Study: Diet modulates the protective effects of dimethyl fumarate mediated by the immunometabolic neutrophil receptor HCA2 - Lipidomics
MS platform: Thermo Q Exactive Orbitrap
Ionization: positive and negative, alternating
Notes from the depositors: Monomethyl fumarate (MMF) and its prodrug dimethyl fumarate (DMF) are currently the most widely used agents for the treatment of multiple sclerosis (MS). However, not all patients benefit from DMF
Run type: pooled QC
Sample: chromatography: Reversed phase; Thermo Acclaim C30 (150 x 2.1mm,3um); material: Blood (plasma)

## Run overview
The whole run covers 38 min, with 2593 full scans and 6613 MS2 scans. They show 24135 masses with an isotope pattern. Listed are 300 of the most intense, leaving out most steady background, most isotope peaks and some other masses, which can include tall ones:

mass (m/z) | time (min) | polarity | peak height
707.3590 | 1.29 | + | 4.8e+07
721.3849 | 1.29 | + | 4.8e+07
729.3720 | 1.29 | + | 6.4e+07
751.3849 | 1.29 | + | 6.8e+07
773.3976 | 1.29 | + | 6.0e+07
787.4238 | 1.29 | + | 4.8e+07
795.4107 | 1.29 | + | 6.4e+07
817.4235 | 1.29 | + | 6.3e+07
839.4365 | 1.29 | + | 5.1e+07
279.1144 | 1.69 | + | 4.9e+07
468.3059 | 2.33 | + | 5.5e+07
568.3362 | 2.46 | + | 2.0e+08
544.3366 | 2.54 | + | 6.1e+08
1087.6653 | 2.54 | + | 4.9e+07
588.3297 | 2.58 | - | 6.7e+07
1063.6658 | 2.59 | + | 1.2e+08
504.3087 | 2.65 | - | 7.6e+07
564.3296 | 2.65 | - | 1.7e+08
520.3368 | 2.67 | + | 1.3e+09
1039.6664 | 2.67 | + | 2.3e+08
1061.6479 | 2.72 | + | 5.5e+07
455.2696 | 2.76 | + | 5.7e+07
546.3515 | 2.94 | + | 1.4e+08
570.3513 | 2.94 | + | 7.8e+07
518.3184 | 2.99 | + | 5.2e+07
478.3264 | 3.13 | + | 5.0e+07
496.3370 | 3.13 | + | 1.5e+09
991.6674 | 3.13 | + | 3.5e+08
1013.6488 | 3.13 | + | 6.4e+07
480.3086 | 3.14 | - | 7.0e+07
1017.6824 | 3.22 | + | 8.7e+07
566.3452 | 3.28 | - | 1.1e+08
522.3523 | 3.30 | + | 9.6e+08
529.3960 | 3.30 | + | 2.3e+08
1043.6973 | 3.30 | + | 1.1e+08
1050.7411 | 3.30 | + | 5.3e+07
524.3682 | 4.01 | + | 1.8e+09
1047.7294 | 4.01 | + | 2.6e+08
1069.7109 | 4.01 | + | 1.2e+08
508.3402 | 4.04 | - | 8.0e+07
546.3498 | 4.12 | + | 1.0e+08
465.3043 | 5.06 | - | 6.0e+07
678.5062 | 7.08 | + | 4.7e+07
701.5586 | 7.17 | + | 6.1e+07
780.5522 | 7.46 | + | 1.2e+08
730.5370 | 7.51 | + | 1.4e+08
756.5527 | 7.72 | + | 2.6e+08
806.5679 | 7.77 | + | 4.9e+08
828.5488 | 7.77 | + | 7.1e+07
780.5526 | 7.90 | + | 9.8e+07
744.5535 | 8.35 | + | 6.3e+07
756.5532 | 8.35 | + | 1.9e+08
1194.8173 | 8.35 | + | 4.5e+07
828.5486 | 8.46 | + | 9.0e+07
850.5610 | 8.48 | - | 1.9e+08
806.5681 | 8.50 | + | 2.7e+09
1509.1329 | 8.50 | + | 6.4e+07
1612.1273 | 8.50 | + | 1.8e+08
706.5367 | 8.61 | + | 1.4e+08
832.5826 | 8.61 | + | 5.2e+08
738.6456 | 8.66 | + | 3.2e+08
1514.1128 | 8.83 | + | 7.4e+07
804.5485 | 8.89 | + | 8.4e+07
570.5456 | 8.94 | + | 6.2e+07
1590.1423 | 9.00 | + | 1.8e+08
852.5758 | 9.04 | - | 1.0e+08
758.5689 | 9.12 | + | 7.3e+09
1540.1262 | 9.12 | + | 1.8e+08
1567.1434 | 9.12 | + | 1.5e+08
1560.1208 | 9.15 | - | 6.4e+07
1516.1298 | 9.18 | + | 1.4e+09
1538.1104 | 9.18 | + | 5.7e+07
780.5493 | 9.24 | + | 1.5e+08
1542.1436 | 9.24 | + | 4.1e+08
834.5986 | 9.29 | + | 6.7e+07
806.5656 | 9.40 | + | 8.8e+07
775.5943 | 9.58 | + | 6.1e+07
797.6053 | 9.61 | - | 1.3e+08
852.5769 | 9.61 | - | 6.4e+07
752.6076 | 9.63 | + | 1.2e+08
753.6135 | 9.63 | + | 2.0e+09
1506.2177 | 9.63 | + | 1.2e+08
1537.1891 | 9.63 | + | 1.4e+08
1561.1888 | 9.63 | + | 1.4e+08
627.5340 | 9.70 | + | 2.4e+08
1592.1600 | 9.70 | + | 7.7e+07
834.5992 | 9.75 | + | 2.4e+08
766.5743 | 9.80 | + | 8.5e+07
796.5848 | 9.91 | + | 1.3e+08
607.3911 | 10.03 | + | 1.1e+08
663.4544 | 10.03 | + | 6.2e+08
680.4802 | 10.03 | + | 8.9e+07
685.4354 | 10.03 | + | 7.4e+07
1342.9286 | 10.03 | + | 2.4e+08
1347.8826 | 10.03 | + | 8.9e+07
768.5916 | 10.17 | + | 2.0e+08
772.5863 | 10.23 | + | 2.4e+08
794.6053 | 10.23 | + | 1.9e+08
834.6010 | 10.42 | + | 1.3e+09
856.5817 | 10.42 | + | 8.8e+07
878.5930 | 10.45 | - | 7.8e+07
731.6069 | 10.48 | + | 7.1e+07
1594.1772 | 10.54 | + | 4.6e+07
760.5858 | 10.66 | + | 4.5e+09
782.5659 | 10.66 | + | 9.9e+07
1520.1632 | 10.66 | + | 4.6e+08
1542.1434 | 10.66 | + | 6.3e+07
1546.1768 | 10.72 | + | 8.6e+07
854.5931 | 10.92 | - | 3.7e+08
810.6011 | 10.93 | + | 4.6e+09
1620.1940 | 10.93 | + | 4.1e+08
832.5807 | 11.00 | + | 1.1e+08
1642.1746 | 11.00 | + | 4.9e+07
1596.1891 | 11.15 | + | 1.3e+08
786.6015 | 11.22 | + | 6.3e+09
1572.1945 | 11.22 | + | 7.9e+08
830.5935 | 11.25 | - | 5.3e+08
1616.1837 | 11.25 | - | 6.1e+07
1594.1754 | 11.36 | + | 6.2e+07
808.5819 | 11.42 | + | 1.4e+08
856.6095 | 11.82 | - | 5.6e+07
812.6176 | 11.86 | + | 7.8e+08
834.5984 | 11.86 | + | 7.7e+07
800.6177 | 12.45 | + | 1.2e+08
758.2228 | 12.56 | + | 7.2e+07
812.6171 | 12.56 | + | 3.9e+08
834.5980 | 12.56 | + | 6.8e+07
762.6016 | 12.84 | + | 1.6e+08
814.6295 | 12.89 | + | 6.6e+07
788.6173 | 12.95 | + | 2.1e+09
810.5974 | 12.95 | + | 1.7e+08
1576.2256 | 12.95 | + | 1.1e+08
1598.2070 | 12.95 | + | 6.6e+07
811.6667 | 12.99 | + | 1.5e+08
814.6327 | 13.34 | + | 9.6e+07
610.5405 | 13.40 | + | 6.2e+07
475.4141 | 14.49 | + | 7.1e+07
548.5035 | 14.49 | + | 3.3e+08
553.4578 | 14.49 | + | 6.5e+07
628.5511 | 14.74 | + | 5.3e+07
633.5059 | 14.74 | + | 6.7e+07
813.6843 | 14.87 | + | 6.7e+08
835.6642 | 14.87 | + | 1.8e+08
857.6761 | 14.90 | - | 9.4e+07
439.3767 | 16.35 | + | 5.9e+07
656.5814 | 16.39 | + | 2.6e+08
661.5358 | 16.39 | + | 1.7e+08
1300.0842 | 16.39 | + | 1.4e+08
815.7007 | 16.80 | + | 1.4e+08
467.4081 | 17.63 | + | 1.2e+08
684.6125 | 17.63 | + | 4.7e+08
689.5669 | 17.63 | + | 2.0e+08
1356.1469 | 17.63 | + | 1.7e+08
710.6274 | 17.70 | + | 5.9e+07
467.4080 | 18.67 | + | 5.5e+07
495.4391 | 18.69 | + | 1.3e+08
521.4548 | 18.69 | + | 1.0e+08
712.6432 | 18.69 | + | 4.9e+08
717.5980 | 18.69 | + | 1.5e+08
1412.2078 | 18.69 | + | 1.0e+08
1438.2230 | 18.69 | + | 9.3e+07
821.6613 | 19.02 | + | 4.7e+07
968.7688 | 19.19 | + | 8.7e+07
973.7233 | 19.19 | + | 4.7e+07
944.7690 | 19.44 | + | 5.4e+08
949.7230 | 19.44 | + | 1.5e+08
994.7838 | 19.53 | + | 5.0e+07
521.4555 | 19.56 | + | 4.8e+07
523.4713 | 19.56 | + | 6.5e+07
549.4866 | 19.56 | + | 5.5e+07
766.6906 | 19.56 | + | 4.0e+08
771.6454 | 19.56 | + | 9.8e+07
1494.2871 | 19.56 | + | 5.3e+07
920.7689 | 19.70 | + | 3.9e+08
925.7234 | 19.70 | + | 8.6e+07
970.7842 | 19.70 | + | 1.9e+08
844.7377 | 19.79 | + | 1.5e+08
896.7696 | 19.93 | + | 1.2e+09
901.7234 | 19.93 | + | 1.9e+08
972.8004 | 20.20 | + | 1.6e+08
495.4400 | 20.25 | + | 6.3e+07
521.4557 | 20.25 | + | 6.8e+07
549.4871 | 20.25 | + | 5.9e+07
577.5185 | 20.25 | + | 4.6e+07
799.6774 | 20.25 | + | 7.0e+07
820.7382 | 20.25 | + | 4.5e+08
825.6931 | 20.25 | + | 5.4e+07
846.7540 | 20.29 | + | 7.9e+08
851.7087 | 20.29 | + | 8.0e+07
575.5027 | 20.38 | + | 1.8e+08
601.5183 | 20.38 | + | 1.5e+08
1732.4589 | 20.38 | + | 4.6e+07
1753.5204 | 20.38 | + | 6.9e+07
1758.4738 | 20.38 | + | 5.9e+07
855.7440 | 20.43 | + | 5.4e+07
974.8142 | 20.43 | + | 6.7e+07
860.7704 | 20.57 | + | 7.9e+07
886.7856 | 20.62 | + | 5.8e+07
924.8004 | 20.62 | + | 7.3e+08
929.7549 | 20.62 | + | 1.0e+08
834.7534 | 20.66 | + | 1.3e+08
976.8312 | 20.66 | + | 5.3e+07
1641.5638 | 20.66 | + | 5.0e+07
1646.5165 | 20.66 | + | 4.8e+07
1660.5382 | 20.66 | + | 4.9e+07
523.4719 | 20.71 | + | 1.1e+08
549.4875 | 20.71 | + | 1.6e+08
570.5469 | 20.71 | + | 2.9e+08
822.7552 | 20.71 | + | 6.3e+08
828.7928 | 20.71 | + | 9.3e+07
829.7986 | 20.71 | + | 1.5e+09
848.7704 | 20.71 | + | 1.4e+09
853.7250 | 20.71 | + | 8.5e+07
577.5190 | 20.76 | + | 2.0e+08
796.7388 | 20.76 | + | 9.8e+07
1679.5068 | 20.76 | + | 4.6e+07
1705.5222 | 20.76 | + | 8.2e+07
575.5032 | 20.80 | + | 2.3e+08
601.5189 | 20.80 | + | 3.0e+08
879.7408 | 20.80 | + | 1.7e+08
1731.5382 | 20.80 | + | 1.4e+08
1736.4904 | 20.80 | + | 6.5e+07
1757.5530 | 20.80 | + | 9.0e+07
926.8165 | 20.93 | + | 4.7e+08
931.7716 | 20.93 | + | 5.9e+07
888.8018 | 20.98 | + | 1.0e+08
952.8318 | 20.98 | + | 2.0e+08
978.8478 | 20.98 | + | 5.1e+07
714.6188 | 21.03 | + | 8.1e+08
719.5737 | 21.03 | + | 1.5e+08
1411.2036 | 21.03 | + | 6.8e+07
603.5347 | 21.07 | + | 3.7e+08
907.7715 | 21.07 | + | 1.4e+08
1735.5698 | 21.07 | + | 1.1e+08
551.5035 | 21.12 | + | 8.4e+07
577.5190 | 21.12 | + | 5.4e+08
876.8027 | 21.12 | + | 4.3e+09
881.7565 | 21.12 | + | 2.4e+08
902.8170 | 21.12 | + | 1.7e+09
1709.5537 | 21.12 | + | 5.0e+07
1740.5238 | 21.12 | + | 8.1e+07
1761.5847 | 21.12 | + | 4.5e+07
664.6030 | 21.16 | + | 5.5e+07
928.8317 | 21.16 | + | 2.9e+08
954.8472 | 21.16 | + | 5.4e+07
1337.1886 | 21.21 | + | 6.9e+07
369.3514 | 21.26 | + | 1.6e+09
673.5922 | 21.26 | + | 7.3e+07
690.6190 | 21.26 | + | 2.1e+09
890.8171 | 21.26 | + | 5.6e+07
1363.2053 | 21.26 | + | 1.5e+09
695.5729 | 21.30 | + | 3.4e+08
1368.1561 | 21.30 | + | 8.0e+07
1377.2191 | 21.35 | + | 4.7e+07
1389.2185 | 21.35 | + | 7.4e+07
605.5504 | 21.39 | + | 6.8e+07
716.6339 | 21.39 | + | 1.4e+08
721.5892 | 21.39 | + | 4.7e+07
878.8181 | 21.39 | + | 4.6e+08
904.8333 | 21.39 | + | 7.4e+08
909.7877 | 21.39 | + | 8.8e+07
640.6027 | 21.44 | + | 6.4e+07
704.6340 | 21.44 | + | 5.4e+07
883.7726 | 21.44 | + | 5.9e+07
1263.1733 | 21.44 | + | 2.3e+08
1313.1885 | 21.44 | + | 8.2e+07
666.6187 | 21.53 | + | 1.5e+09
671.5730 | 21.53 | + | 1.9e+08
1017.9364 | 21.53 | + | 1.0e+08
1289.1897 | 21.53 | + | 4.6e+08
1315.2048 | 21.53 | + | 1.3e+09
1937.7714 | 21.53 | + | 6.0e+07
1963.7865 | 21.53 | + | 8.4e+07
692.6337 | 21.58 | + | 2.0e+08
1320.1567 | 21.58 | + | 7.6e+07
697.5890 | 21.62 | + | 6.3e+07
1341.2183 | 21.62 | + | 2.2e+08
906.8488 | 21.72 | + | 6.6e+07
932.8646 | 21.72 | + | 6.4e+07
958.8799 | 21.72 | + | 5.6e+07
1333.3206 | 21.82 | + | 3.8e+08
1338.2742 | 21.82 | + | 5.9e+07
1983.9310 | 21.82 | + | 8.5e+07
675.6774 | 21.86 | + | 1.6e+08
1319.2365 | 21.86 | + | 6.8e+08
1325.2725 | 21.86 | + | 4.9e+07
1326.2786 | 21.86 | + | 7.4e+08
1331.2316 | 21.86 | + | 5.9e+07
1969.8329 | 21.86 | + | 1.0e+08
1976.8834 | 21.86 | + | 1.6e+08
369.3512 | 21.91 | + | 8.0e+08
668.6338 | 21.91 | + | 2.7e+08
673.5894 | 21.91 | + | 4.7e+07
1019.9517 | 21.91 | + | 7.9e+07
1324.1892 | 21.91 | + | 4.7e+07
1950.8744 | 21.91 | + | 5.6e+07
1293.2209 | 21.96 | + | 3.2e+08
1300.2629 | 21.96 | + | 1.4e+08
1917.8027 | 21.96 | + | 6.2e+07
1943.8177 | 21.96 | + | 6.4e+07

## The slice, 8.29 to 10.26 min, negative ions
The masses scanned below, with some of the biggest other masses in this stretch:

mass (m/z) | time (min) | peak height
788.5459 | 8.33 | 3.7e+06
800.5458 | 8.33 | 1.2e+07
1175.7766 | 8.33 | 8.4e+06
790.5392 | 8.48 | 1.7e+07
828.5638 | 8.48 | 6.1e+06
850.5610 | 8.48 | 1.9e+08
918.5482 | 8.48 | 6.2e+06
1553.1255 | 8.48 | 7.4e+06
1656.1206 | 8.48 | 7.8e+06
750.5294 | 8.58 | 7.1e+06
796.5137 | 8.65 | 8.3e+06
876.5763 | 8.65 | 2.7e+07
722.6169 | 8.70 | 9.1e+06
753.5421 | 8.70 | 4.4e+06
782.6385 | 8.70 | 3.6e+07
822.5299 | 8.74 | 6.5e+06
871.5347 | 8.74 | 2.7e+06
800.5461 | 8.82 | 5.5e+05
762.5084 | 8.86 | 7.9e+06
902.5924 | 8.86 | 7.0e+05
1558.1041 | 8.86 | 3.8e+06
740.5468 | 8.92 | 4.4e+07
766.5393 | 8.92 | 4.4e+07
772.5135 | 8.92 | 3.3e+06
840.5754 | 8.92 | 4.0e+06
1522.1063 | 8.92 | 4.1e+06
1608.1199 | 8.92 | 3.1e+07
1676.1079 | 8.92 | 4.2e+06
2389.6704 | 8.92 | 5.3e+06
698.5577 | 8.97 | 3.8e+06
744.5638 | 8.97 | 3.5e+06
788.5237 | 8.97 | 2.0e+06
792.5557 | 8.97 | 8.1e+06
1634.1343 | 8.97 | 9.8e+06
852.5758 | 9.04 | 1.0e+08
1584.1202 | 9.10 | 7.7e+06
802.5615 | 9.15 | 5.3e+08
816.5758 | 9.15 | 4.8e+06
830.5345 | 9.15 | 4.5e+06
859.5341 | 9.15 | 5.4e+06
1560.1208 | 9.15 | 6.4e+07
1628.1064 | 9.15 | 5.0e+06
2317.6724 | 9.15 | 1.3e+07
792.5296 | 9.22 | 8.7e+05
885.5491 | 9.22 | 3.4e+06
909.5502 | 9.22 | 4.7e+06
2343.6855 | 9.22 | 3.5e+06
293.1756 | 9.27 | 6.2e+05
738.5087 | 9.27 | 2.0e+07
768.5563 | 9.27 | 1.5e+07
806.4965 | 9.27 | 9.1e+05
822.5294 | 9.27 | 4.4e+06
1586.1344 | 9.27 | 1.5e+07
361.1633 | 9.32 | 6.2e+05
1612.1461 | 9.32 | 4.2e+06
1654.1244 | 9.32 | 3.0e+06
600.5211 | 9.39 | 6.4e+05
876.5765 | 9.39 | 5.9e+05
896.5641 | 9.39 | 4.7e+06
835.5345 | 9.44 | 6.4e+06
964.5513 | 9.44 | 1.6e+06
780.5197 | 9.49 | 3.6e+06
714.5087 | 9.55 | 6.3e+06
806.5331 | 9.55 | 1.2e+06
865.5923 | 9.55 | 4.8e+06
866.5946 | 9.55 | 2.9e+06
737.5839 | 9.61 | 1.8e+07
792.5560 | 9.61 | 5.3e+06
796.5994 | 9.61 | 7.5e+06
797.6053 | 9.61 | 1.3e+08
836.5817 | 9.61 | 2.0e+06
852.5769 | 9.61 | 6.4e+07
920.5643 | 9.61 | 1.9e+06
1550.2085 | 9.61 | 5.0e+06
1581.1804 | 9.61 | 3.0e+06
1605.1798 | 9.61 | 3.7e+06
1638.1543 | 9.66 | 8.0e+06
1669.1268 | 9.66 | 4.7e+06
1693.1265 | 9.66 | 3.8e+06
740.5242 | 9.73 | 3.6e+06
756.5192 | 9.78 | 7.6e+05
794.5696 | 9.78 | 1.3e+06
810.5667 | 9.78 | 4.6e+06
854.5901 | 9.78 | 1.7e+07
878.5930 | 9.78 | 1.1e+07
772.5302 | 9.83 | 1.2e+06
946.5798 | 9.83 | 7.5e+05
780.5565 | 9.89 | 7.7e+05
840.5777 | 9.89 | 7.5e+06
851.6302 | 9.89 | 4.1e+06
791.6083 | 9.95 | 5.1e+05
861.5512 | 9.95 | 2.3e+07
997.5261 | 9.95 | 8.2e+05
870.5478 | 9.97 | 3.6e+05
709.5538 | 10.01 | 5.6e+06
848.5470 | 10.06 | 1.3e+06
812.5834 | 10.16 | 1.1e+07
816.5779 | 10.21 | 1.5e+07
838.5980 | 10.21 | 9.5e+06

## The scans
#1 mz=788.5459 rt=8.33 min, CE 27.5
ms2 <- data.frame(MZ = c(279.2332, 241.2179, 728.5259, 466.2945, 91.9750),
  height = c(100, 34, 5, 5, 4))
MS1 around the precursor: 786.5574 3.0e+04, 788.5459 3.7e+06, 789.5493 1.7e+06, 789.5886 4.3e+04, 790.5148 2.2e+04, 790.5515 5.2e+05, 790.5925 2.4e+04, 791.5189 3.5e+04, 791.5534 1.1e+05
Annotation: Lipid: PC 15:0_18:2 (C41H78NO8P, [M+HCOO]-).
Peak assignments:
  241.2179: C15H29O2-
  279.2332: C18H31O2-
  466.2945: C22H45NO7P-
  728.5259: C40H75NO8P-

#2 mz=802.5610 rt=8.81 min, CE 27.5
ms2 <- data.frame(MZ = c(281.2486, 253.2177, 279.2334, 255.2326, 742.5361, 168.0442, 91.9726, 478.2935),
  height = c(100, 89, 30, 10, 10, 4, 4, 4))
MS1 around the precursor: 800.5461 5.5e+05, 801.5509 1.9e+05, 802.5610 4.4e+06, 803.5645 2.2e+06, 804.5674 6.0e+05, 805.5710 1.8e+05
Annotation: [M+HCOO]- of PC 16:1_18:1, C42H80NO8P (rule-based lipid annotation).
Peak assignments:
  168.0442: C4H11NO4P-
  253.2177: C16H29O2-
  255.2326: C16H31O2-
  279.2334: C18H31O2-
  281.2486: C18H33O2-
  478.2935: C23H45NO7P-
  742.5361: C41H77NO8P-

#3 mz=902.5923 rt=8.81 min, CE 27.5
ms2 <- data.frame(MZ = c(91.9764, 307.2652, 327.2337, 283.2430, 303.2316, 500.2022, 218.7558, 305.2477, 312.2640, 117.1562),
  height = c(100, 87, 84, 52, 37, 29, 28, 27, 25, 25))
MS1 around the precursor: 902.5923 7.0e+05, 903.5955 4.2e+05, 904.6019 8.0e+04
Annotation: [M+HCOO]- of PC 42:8, C50H84NO8P.
Peak assignments:
  283.2430: C21H31-
  303.2316: C20H31O2-
  305.2477: C20H33O2-
  307.2652: C20H35O2-

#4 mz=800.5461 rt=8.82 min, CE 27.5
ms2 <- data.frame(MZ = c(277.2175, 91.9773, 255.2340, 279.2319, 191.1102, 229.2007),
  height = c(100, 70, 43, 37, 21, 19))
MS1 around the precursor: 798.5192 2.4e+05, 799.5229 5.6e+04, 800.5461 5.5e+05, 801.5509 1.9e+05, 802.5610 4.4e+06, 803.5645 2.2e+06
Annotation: The ion is C43H79NO10P-.
Peak assignments:
  255.2340: C16H31O2-
  277.2175: C18H29O2-
  279.2319: C18H31O2-

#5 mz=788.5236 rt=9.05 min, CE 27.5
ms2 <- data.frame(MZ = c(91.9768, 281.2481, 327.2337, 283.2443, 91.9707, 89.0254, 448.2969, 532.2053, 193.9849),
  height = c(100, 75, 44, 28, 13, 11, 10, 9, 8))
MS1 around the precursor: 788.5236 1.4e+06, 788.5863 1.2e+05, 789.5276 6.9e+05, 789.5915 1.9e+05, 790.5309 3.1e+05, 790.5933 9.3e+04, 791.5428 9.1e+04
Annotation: Likely formula C45H76NO8P ([M-H]-, ion C45H75NO8P-). Likely class: Glycerophospholipids.
Peak assignments:
  89.0254: C3H5O3-
  281.2481: C18H33O2-
  283.2443: C21H31-

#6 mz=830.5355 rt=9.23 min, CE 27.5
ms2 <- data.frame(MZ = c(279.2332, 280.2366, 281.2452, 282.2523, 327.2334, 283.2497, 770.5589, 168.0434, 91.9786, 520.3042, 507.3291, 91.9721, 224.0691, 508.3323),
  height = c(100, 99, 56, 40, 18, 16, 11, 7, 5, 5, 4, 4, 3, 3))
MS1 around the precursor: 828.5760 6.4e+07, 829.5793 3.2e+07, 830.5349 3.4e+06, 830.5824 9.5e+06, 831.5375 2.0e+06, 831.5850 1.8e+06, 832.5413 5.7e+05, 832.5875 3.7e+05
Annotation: Tentative composition C47H77NO9P-. This ion alone may not settle the call. Much of the strong signal is not assigned to this ion. The spectrum may be mixed.

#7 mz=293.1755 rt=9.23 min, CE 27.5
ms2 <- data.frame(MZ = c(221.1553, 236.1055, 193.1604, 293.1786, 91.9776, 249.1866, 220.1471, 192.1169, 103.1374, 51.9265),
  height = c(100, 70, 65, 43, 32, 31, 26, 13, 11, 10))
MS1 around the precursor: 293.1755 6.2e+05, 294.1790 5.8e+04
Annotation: [M-H]- of C17H26O4; probably CC(C)(C)C1=CC(O)(CCC(=O)O)C=C(C(C)(C)C)C1=O or a near isomer. Likely class: Prenol lipids.
Peak assignments:
  193.1604: C13H21O-
  221.1553: C14H21O2-
  249.1866: C16H25O2-
  293.1786: C17H25O4- (precursor)
Candidates for C17H26O4 [M-H]-, with the chance of each:
  CC(C)(C)C1=CC(O)(CCC(=O)O)C=C(C(C)(C)C)C1=O, p=0.43
  other, p=0.57

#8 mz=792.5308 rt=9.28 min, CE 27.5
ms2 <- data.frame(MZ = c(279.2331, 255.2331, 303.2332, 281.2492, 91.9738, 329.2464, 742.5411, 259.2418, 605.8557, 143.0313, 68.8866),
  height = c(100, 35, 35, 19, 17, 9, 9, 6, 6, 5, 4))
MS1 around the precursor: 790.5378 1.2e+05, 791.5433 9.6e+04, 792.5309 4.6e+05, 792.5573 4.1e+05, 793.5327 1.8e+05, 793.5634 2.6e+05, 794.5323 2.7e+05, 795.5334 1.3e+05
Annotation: This mass peaks at the same time as that of scan 2, and together they fit one molecule, C42H80NO8P, as [M+HCOO]- there and [M+Cl]- here. Tentatively the lipid PC 34:2 (C42H80NO8P, [M+Cl]-).
Peak assignments:
  255.2331: C16H31O2-
  259.2418: C19H31-
  279.2331: C18H31O2-
  281.2492: C18H33O2-
  303.2332: C20H31O2-

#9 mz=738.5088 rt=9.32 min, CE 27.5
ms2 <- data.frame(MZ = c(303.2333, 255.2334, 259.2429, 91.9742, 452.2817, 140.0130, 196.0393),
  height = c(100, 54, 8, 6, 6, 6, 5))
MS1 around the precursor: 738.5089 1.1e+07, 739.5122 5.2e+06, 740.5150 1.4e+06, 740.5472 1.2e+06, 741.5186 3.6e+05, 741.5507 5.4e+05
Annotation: Level 3: PE 16:0_20:4 | C41H74NO8P | [M-H]-.
Peak assignments:
  140.0130: C2H7NO4P-
  196.0393: C5H11NO5P-
  255.2334: C16H31O2-
  259.2429: C19H31-
  303.2333: C20H31O2-
  452.2817: C21H43NO7P-

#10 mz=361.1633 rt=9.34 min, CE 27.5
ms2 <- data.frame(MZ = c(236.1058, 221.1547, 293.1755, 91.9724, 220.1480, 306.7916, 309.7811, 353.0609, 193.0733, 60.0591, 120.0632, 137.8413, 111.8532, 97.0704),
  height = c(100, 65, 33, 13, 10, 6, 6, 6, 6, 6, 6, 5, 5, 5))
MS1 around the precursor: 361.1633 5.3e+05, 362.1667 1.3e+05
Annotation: Comes out with scan 7, and together they fit one molecule, C17H26O4, as [M-H]- there and [M-H+HCOONa]- here. That would make the ion C18H26NaO6-.
Peak assignments:
  193.0733: C7H13O6-

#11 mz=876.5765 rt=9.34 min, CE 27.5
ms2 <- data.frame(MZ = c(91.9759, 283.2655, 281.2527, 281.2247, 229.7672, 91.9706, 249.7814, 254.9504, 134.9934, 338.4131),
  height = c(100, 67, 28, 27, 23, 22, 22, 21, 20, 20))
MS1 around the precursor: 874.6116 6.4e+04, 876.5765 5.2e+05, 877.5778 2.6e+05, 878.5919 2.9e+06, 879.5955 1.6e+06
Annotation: Tentatively the lipid PC 40:7 (C48H82NO8P, [M+HCOO]-).
Peak assignments:
  134.9934: C3H3O6-
  281.2247: C14H34O3P-
  283.2655: C18H35O2-

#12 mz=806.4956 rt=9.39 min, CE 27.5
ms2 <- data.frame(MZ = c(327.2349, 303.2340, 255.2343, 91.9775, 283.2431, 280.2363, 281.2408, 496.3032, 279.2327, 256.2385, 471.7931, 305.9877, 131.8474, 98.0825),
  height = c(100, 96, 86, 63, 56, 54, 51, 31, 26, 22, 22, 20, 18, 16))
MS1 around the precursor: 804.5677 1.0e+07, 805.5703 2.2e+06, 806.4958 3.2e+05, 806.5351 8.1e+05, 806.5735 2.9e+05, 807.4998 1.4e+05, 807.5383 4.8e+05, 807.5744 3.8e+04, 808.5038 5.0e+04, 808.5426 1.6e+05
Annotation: Elutes with scan 9, and together they fit one molecule, C41H74NO8P, as [M-H]- there and [M-H+HCOONa]- here. That would make the ion C42H74NNaO10P-.
Peak assignments:
  255.2343: C16H31O2-
  327.2349: C22H31O2-

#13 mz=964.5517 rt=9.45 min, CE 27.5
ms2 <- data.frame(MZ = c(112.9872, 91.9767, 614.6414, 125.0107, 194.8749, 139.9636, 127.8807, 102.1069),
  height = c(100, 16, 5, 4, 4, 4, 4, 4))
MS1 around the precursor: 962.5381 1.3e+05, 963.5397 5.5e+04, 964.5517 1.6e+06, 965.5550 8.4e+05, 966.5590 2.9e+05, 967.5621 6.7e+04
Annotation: Tentative composition C49H82F3NO12P-. This ion alone may not settle the call.

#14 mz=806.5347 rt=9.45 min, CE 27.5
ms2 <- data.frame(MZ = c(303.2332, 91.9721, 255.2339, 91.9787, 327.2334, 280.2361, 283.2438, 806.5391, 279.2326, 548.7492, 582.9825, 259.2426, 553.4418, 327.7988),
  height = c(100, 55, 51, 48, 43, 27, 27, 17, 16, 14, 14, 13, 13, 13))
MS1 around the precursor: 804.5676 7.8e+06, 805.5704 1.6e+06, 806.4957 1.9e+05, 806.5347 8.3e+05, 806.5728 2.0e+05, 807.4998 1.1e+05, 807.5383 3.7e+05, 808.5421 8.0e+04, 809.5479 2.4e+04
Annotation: Likely formula C45H78NO9P ([M-H]-, ion C45H77NO9P-). Likely class: Glycerophospholipids. This scan alone may not settle the call.
Peak assignments:
  255.2339: C16H31O2-
  259.2426: C19H31-
  279.2326: C18H31O2-
  283.2438: C21H31-
  303.2332: C20H31O2-
  553.4418: C33H62O4P-
  806.5391: C45H77NO9P- (precursor)
Candidates for C45H78NO9P [M-H]-, with the chance of each:
  CCC=CCC=CCC=CCC=CCCCCCCC(=O)OCC(COP(=O)(O)OCCNC(=O)CCCCCCCCCC=CCCCCCC)OC(C)=O, p=0.07
  CCCCCC=CCC=CCC=CCC=CCCCC(=O)OC(COC(C)=O)COP(=O)(O)OCCNC(=O)CCCCCCCCCC=CCCCCCC, p=0.04
  CCC=CCC=CCC=CCC=CCCCCCCC(=O)OCC(COP(=O)(O)OCCNC(=O)CCCCC)OC(=O)CCCCCCCC=CCCCC, p=0.04
  other, p=0.85

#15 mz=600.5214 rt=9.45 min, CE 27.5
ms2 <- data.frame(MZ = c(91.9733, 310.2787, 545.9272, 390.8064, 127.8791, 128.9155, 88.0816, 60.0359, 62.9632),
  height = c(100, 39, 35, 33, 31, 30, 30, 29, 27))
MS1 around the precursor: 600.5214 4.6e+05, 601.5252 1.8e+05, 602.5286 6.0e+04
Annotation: Tentative composition C35H70NO6-. Much of the strong signal is not assigned to this ion.

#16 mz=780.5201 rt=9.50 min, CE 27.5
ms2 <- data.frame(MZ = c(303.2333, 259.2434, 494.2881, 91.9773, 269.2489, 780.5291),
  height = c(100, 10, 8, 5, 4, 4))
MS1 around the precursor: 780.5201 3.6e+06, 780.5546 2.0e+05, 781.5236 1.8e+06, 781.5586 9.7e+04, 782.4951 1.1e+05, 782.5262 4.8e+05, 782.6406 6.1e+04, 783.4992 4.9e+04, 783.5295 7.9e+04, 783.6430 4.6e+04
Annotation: Tentative composition C43H75NO9P-.
Peak assignments:
  259.2434: C19H31-
  269.2489: C17H33O2-
  303.2333: C20H31O2-
  494.2881: C23H45NO8P-
  780.5291: C43H75NO9P- (precursor)
Candidates for C43H76NO9P [M-H]-, with the chance of each:
  CCCCCC=CCC=CCC=CCC=CCCCC(=O)OC(COC(C)=O)COP(=O)(O)OCCNC(=O)CCCCCCCCCCCCCCC, p=0.21
  CCCCCC=CCC=CCC=CCC=CCCCC(=O)OCC(COP(=O)(O)OCCNC(=O)CCCCCCCCCCCCCCC)OC(C)=O, p=0.08
  other, p=0.71

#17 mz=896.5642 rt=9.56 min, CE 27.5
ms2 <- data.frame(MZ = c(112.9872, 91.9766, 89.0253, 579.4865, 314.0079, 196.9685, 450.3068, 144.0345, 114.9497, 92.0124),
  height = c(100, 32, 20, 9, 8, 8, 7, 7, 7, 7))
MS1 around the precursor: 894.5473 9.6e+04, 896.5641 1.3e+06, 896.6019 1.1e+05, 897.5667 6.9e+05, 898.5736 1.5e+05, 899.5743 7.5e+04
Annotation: Tentative composition C48H83NO12P-. This ion alone may not settle the call.
Peak assignments:
  89.0253: C3H5O3-
  112.9872: C4HO4-
  579.4865: C32H67O8-

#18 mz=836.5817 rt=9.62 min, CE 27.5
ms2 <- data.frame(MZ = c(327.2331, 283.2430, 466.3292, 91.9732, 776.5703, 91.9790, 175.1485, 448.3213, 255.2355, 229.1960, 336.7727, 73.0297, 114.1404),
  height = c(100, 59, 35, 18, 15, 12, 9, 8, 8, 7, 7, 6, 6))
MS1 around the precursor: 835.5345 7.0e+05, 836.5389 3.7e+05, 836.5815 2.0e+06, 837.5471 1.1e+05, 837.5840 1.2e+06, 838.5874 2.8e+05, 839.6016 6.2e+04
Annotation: Probably PC O-38:6, C46H82NO7P, as [M+HCOO]-.
Peak assignments:
  73.0297: C3H5O2-
  175.1485: C13H19-
  229.1960: C17H25-
  255.2355: C16H31O2-
  283.2430: C21H31-
  466.3292: C23H49NO6P-

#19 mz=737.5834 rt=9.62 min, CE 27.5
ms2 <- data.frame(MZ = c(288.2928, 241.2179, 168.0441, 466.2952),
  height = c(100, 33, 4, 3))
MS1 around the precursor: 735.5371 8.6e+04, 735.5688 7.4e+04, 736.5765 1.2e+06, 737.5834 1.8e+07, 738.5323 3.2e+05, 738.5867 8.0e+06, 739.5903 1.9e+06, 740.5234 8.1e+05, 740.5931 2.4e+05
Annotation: Candidate ion formulas, none certain: C39H82N2O8P- 0.28; C39H81N2O10- 0.10.

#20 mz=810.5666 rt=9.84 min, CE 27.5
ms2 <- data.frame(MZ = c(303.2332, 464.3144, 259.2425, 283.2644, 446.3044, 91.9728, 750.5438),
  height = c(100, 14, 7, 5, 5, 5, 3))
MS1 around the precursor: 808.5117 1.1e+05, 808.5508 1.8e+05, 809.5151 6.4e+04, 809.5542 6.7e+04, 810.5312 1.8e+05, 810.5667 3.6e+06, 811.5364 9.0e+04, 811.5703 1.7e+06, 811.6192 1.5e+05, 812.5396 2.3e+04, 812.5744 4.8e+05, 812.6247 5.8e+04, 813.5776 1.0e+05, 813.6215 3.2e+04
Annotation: Tentatively the lipid PC O-36:5 (C44H80NO7P, [M+HCOO]-).
Peak assignments:
  259.2425: C19H31-
  283.2644: C18H35O2-
  303.2332: C20H31O2-
  446.3044: C23H45NO5P-
  464.3144: C23H47NO6P-

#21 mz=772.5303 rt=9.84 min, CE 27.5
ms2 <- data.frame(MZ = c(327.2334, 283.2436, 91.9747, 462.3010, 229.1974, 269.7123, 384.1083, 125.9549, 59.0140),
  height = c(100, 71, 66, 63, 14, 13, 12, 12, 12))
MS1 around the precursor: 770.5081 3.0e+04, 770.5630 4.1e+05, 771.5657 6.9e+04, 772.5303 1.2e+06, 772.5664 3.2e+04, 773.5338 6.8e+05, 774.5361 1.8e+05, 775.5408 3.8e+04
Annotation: Tentatively the lipid PE O-40:8 (C45H76NO7P, [M-H]-).
Peak assignments:
  59.0140: C2H3O2-
  229.1974: C17H25-
  283.2436: C21H31-

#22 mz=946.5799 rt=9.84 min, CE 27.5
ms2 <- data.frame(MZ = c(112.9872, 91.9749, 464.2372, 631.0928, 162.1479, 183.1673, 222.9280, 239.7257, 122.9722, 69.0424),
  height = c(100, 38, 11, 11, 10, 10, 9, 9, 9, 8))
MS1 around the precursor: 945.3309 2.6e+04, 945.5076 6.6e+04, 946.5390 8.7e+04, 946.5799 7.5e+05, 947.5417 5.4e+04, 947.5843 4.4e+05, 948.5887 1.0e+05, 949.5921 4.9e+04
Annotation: Tentative composition C52H85NO12P-. This scan alone may not settle the call.
Peak assignments:
  112.9872: C4HO4-
  222.9280: C4O9P-

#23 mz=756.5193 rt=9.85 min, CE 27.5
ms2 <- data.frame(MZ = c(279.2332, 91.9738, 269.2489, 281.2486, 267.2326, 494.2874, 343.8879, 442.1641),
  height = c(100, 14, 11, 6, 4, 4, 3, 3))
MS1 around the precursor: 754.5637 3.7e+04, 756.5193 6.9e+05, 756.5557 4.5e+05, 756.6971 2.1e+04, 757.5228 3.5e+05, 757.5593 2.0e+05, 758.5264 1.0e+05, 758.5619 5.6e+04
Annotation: Likely formula C41H76NO9P ([M-H]-, ion C41H75NO9P-). Likely class: Glycerophospholipids.
Peak assignments:
  267.2326: C17H31O2-
  269.2489: C17H33O2-
  279.2332: C18H31O2-
  281.2486: C18H33O2-

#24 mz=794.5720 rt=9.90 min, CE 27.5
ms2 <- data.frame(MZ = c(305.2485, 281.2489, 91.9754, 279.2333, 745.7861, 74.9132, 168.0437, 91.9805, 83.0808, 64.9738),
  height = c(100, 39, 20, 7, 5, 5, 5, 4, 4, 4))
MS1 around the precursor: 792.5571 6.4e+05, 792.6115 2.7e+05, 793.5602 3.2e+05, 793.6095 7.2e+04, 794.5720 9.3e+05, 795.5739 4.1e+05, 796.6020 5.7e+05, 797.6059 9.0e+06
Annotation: Likely formula C45H82NO8P ([M-H]-, ion C45H81NO8P-).
Peak assignments:
  168.0437: C4H11NO4P-
  279.2333: C18H31O2-
  281.2489: C18H33O2-
  305.2485: C20H33O2-
Candidates for C45H82NO8P [M-H]-, with the chance of each:
  PE-NMe2(20:3(5Z,8Z,11Z)/18:1(11Z)), CCCCCCC=CCCCCCCCCCC(=O)OC(COC(=O)CCCC=CCC=CCC=CCCCCCCCC)COP(=O)(O)OCCN(C)C, p=0.20
  PE-NMe2(18:1(11Z)/20:3(8Z,11Z,14Z)), CCCCCC=CCC=CCC=CCCCCCCC(=O)OC(COC(=O)CCCCCCCCCC=CCCCCCC)COP(=O)(O)OCCN(C)C, p=0.16
  other, p=0.64

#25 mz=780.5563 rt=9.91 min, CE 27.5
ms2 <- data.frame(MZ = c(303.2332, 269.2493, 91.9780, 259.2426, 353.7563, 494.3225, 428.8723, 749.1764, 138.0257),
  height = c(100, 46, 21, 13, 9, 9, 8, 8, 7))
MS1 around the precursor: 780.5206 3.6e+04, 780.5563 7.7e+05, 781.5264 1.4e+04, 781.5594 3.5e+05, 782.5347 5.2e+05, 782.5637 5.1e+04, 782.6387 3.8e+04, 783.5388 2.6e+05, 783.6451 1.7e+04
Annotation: Likely formula C44H80NO8P ([M-H]-, ion C44H79NO8P-).
Peak assignments:
  259.2426: C19H31-
  269.2493: C17H33O2-
  303.2332: C20H31O2-
Candidates for C44H80NO8P [M-H]-, with the chance of each:
  CCCCCC=CCC=CCC=CCC=CCCCC(=O)OC(COC(=O)CCCCCCCCCCCCCCCC)COP(=O)(O)OCCN(C)C (in silico), p=0.12
  CCCCCC=CCC=CCC=CCC=CCCCC(=O)OCC(COP(=O)(O)OCCN(C)C)OC(=O)CCCCCCCCCCCCCCCC (in silico), p=0.04
  other, p=0.84

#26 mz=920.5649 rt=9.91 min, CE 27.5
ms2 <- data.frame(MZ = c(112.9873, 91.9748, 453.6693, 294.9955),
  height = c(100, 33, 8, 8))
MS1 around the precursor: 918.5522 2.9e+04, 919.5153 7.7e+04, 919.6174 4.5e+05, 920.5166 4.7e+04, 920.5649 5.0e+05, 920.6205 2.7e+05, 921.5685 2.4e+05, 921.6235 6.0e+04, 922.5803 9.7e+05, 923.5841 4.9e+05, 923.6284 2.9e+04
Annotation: Tentatively the lipid PS 42:7 (C48H80NO10P, [M+CH3COO]-).
Peak assignments:
  112.9873: C4HO4-

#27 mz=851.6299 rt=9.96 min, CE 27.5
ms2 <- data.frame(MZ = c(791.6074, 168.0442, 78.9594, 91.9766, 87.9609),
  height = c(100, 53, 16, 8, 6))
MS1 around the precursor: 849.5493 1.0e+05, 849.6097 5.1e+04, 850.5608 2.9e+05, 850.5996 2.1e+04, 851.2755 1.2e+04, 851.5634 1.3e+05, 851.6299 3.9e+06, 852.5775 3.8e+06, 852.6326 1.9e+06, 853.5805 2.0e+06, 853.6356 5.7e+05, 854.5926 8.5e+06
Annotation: Tentatively the lipid SM 42:5;O2 (C47H87N2O6P, [M+HCOO]-).
Peak assignments:
  78.9594: O3P-
  168.0442: C4H11NO4P-
  791.6074: C46H84N2O6P-

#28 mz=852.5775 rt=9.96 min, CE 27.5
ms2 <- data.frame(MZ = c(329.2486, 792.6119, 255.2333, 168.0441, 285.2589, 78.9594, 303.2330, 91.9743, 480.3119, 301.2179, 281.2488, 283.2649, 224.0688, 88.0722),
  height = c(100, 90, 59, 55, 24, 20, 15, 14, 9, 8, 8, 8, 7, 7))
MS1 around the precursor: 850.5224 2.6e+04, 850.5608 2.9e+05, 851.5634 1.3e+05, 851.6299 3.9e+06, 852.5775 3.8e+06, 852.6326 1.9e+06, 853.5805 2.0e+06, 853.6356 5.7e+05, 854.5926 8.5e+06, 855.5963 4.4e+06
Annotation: Likely formula C46H82NO8P ([M+HCOO]-, ion C47H83NO10P-). Likely class: Glycerophospholipids. This scan alone may not settle the call.
Peak assignments:
  78.9594: O3P-
  168.0441: C4H11NO4P-
  224.0688: C7H15NO5P-
  255.2333: C16H31O2-
  281.2488: C18H33O2-
  283.2649: C18H35O2-
  285.2589: C21H33-
  301.2179: C20H29O2-
  303.2330: C20H31O2-
  329.2486: C22H33O2-
  480.3119: C23H47NO7P-

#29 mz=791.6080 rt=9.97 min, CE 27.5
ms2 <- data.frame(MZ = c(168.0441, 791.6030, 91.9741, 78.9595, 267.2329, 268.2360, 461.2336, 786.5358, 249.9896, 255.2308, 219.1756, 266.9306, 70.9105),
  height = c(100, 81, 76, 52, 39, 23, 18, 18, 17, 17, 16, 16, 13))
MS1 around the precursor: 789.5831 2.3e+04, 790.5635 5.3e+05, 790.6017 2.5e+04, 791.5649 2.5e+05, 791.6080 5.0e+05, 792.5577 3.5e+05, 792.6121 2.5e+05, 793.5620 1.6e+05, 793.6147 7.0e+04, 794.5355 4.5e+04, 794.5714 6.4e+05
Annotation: Appears at about the same time as scan 27, which has this ion among its fragments, so it may be a piece formed before the scan. Without that clue: Tentatively the lipid SM 41:5;O2 (C46H85N2O6P, [M-H]-). This scan alone may not settle the call.
Peak assignments:
  78.9595: O3P-
  168.0441: C4H11NO4P-
  219.1756: C15H23O-
  267.2329: C17H31O2-
  791.6030: C46H84N2O6P- (precursor)

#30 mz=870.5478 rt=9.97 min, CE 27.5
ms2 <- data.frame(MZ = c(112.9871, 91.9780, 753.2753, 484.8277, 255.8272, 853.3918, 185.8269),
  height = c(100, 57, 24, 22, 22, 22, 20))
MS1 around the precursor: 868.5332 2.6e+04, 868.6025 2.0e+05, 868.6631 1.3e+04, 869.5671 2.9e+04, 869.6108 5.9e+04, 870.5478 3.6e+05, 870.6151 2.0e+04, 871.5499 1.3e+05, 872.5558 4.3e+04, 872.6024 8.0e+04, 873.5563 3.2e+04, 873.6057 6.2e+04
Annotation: Tentative composition C44H80F3NO10P-. This ion alone may not settle the call. Much of the strong signal is not assigned to this ion.

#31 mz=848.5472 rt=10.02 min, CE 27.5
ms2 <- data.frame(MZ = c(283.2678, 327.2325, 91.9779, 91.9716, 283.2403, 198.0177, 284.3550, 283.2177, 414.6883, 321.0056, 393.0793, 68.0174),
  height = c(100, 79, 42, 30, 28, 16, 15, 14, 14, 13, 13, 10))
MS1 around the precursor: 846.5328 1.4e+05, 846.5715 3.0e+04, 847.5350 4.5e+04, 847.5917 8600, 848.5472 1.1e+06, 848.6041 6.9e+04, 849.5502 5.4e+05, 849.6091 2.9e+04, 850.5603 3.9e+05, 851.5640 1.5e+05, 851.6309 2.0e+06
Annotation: Tentatively the lipid PC 38:7 (C46H78NO8P, [M+HCOO]-). This scan alone may not settle the call.
Peak assignments:
  198.0177: C4H9NO6P-
  283.2678: C18H35O2-

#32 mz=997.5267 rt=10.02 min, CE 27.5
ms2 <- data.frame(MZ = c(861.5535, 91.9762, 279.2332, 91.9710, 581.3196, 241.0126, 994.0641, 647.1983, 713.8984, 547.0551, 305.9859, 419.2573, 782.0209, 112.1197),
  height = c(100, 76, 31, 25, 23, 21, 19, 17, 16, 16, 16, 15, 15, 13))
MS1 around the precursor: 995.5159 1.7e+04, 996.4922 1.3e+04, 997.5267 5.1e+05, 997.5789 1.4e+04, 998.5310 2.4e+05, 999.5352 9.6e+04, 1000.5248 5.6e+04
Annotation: Tentative composition C49H83NaO17P-. This ion alone may not settle the call.

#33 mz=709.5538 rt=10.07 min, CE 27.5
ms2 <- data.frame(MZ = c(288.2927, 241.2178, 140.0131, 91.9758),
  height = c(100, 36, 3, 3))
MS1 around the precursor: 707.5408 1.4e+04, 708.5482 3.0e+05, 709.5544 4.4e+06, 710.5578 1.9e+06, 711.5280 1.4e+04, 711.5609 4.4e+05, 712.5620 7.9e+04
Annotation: Candidate ion formulas, none certain: C37H78N2O8P- 0.15.

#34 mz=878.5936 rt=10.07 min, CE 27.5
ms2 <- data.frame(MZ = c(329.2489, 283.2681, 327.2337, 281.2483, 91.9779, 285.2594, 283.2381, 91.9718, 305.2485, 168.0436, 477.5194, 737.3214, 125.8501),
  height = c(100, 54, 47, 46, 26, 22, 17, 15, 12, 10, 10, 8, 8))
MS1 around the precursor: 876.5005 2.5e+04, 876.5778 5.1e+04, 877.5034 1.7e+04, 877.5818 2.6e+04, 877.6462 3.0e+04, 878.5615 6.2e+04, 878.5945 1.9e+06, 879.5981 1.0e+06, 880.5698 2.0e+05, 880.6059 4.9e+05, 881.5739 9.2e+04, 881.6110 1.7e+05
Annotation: Likely formula C48H84NO8P ([M+HCOO]-, ion C49H85NO10P-). Likely class: Glycerophospholipids.
Peak assignments:
  168.0436: C4H11NO4P-
  281.2483: C18H33O2-
  285.2594: C21H33-
  305.2485: C20H33O2-
  329.2489: C22H33O2-

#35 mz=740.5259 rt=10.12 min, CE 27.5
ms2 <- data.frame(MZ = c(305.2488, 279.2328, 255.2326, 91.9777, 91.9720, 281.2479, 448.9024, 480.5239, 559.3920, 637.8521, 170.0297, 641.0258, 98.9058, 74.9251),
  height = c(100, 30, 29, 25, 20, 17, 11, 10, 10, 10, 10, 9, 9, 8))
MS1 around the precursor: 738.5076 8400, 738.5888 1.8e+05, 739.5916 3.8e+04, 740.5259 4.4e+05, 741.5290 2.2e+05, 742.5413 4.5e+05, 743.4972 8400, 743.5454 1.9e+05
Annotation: Likely formula C41H76NO8P ([M-H]-, ion C41H75NO8P-). Likely class: Glycerophospholipids.
Peak assignments:
  255.2326: C16H31O2-
  279.2328: C18H31O2-
  281.2479: C18H33O2-
  305.2488: C20H33O2-

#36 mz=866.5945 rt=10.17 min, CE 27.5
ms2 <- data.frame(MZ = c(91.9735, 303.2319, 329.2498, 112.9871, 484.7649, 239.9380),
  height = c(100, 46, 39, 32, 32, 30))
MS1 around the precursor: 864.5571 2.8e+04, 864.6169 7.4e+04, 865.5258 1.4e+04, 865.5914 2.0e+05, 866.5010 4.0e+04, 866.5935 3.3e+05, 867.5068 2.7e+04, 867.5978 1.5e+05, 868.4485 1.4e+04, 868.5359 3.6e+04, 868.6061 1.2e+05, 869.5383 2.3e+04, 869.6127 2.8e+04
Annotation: The ion is C48H85NO10P-. This scan alone may not settle the call. Much of the strong signal is not assigned to this ion.

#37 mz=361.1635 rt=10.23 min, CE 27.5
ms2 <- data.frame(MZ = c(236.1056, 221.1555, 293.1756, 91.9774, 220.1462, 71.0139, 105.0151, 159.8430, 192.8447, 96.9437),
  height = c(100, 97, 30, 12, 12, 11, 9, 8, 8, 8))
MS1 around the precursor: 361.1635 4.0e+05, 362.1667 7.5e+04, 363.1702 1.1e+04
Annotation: This mass peaks at the same time as that of scan 7, and together they fit one molecule, C17H26O4, as [M-H]- there and [M-H+HCOONa]- here. The ion is then C18H26NaO6-.
Peak assignments:
  71.0139: C3H3O2-
  221.1555: C14H21O2-

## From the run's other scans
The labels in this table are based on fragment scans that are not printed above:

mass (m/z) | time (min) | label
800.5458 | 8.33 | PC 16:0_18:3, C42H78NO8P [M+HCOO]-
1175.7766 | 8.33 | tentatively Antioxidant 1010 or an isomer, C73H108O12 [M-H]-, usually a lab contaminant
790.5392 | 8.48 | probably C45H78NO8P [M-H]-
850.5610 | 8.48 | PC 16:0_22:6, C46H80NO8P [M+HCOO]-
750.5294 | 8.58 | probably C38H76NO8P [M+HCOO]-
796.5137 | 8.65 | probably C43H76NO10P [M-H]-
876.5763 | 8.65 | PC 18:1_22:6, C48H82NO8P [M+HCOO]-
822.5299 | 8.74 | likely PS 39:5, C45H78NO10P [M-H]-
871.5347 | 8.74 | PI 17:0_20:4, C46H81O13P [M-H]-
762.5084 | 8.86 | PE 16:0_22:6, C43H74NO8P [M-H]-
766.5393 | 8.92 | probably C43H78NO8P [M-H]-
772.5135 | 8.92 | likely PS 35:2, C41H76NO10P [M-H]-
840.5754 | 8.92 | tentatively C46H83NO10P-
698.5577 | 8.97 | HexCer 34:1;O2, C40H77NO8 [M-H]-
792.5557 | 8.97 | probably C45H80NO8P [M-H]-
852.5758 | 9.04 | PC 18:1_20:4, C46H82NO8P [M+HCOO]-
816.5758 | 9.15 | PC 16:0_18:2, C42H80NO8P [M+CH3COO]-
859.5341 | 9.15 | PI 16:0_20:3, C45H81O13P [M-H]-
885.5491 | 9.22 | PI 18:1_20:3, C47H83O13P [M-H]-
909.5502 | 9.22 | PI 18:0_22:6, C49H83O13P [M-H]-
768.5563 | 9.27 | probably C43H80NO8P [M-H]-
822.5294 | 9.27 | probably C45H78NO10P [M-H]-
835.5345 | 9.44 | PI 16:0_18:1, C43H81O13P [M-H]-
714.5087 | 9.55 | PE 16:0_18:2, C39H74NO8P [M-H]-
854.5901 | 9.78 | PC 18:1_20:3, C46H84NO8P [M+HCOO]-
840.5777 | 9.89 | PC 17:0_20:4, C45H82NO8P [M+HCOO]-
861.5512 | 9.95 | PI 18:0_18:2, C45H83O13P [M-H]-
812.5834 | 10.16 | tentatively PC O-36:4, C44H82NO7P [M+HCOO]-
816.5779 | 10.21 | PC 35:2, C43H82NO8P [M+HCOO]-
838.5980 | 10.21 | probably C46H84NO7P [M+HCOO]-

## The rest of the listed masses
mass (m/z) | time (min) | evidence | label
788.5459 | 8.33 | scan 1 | PC 15:0_18:2, C41H78NO8P [M+HCOO]-
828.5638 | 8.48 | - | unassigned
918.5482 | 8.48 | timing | probably [M+HCOO+HCOONa]- of the molecule that gives 850.5610 (PC 16:0_22:6)
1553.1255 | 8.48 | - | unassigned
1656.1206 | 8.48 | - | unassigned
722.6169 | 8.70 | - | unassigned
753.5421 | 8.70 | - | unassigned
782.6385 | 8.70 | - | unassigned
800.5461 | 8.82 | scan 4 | C43H79NO10P-
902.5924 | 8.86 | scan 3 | PC 42:8, C50H84NO8P [M+HCOO]-
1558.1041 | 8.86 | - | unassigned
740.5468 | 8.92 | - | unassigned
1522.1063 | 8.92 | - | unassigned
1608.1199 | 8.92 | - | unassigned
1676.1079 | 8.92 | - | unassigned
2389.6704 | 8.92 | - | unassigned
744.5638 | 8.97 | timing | probably [M+HCOO]- of the molecule that gives 698.5577 (HexCer 34:1;O2)
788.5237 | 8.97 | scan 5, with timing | probably C45H76NO8P [M-H]-, though it may just be [M+Na-2H]- of the molecule that gives 766.5393 (C43H78NO8P)
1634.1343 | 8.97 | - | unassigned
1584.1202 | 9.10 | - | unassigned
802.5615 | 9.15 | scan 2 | PC 16:1_18:1, C42H80NO8P [M+HCOO]-
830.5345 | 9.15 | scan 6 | tentatively C47H77NO9P- (the spectrum may be mixed)
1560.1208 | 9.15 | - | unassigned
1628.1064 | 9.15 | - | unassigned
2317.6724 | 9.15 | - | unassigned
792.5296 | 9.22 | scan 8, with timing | probably [M+Cl]- of the molecule that gives 802.5615 (PC 16:1_18:1)
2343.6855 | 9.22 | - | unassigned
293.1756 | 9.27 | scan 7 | likely CC(C)(C)C1=CC(O)(CCC(=O)O)C=C(C(C)(C)C)C1=O or an isomer, C17H26O4 [M-H]-, usually a lab contaminant
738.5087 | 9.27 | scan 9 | PE 16:0_20:4, C41H74NO8P [M-H]-
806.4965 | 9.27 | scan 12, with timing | probably [M-H+HCOONa]- of the molecule that gives 738.5087 (PE 16:0_20:4)
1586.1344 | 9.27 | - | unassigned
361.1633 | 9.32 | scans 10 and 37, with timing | probably [M-H+HCOONa]- of the molecule that gives 293.1756 (likely CC(C)(C)C1=CC(O)(CCC(=O)O)C=C(C(C)(C)C)C1=O or an isomer), usually a lab contaminant
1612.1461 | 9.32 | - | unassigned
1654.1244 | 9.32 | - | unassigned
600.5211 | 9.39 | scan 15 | tentatively C35H70NO6- (the spectrum may be mixed)
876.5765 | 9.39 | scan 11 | tentatively PC 40:7, C48H82NO8P [M+HCOO]-
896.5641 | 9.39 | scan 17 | tentatively C48H83NO12P-
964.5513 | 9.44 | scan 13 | tentatively C49H82F3NO12P-
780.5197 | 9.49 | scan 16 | tentatively C43H75NO9P-
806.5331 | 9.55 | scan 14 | probably C45H78NO9P [M-H]-
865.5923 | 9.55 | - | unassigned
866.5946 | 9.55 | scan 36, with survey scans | probably an isotope peak of 865.5923, and not the ion that its scan alone suggests
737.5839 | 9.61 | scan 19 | unassigned
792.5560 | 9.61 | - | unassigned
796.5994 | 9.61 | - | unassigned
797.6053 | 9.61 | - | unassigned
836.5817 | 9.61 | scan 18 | likely PC O-38:6, C46H82NO7P [M+HCOO]-
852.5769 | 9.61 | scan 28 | probably C46H82NO8P [M+HCOO]-
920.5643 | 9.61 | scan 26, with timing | tentatively PS 42:7, C48H80NO10P [M+CH3COO]-, though it may just be [M+HCOO+HCOONa]- of the molecule that gives 852.5769 (C46H82NO8P)
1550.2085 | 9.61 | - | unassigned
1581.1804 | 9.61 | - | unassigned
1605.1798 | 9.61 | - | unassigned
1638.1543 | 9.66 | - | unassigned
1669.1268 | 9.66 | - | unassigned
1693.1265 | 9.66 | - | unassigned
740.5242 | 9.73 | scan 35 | probably C41H76NO8P [M-H]-
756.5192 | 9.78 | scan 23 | probably C41H76NO9P [M-H]-
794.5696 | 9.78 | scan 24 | probably C45H82NO8P [M-H]-
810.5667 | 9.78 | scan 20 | tentatively PC O-36:5, C44H80NO7P [M+HCOO]-
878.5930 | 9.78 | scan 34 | probably C48H84NO8P [M+HCOO]-
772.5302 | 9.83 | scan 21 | tentatively PE O-40:8, C45H76NO7P [M-H]-
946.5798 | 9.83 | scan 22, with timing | tentatively C52H85NO12P-, though it may just be [M+HCOO+HCOONa]- of the molecule that gives 878.5930 (C48H84NO8P)
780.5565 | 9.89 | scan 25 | probably C44H80NO8P [M-H]-
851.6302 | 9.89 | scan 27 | tentatively SM 42:5;O2, C47H87N2O6P [M+HCOO]-
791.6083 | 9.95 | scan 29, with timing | tentatively SM 41:5;O2, C46H85N2O6P [M-H]-, though it may just be an in-source fragment of the molecule that gives 851.6302 (tentatively SM 42:5;O2)
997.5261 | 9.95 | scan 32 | tentatively C49H83NaO17P-
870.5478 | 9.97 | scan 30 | tentatively C44H80F3NO10P- (the spectrum may be mixed)
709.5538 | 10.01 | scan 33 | unassigned
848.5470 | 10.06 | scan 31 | tentatively PC 38:7, C46H78NO8P [M+HCOO]-

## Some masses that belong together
- At 8.48 min, 2 masses probably come from one molecule, PC 16:0_22:6 (C46H80NO8P): 850.5610 [M+HCOO]- and 918.5482 [M+HCOO+HCOONa]-.
- At 8.97 min, 2 masses probably come from one molecule, HexCer 34:1;O2 (C40H77NO8): 698.5577 [M-H]- and 744.5638 [M+HCOO]-.
- At 9.15 min, 2 masses probably come from one molecule, PC 16:1_18:1 (C42H80NO8P): 802.5615 [M+HCOO]- and 792.5296 [M+Cl]-.
- At 9.27 min, 2 masses probably come from one molecule, PE 16:0_20:4 (C41H74NO8P): 738.5087 [M-H]- and 806.4965 [M-H+HCOONa]-.
- At 9.27 min, 2 masses probably come from one molecule, likely CC(C)(C)C1=CC(O)(CCC(=O)O)C=C(C(C)(C)C)C1=O or an isomer (C17H26O4), usually a lab contaminant: 293.1756 [M-H]- and 361.1633 [M-H+HCOONa]-.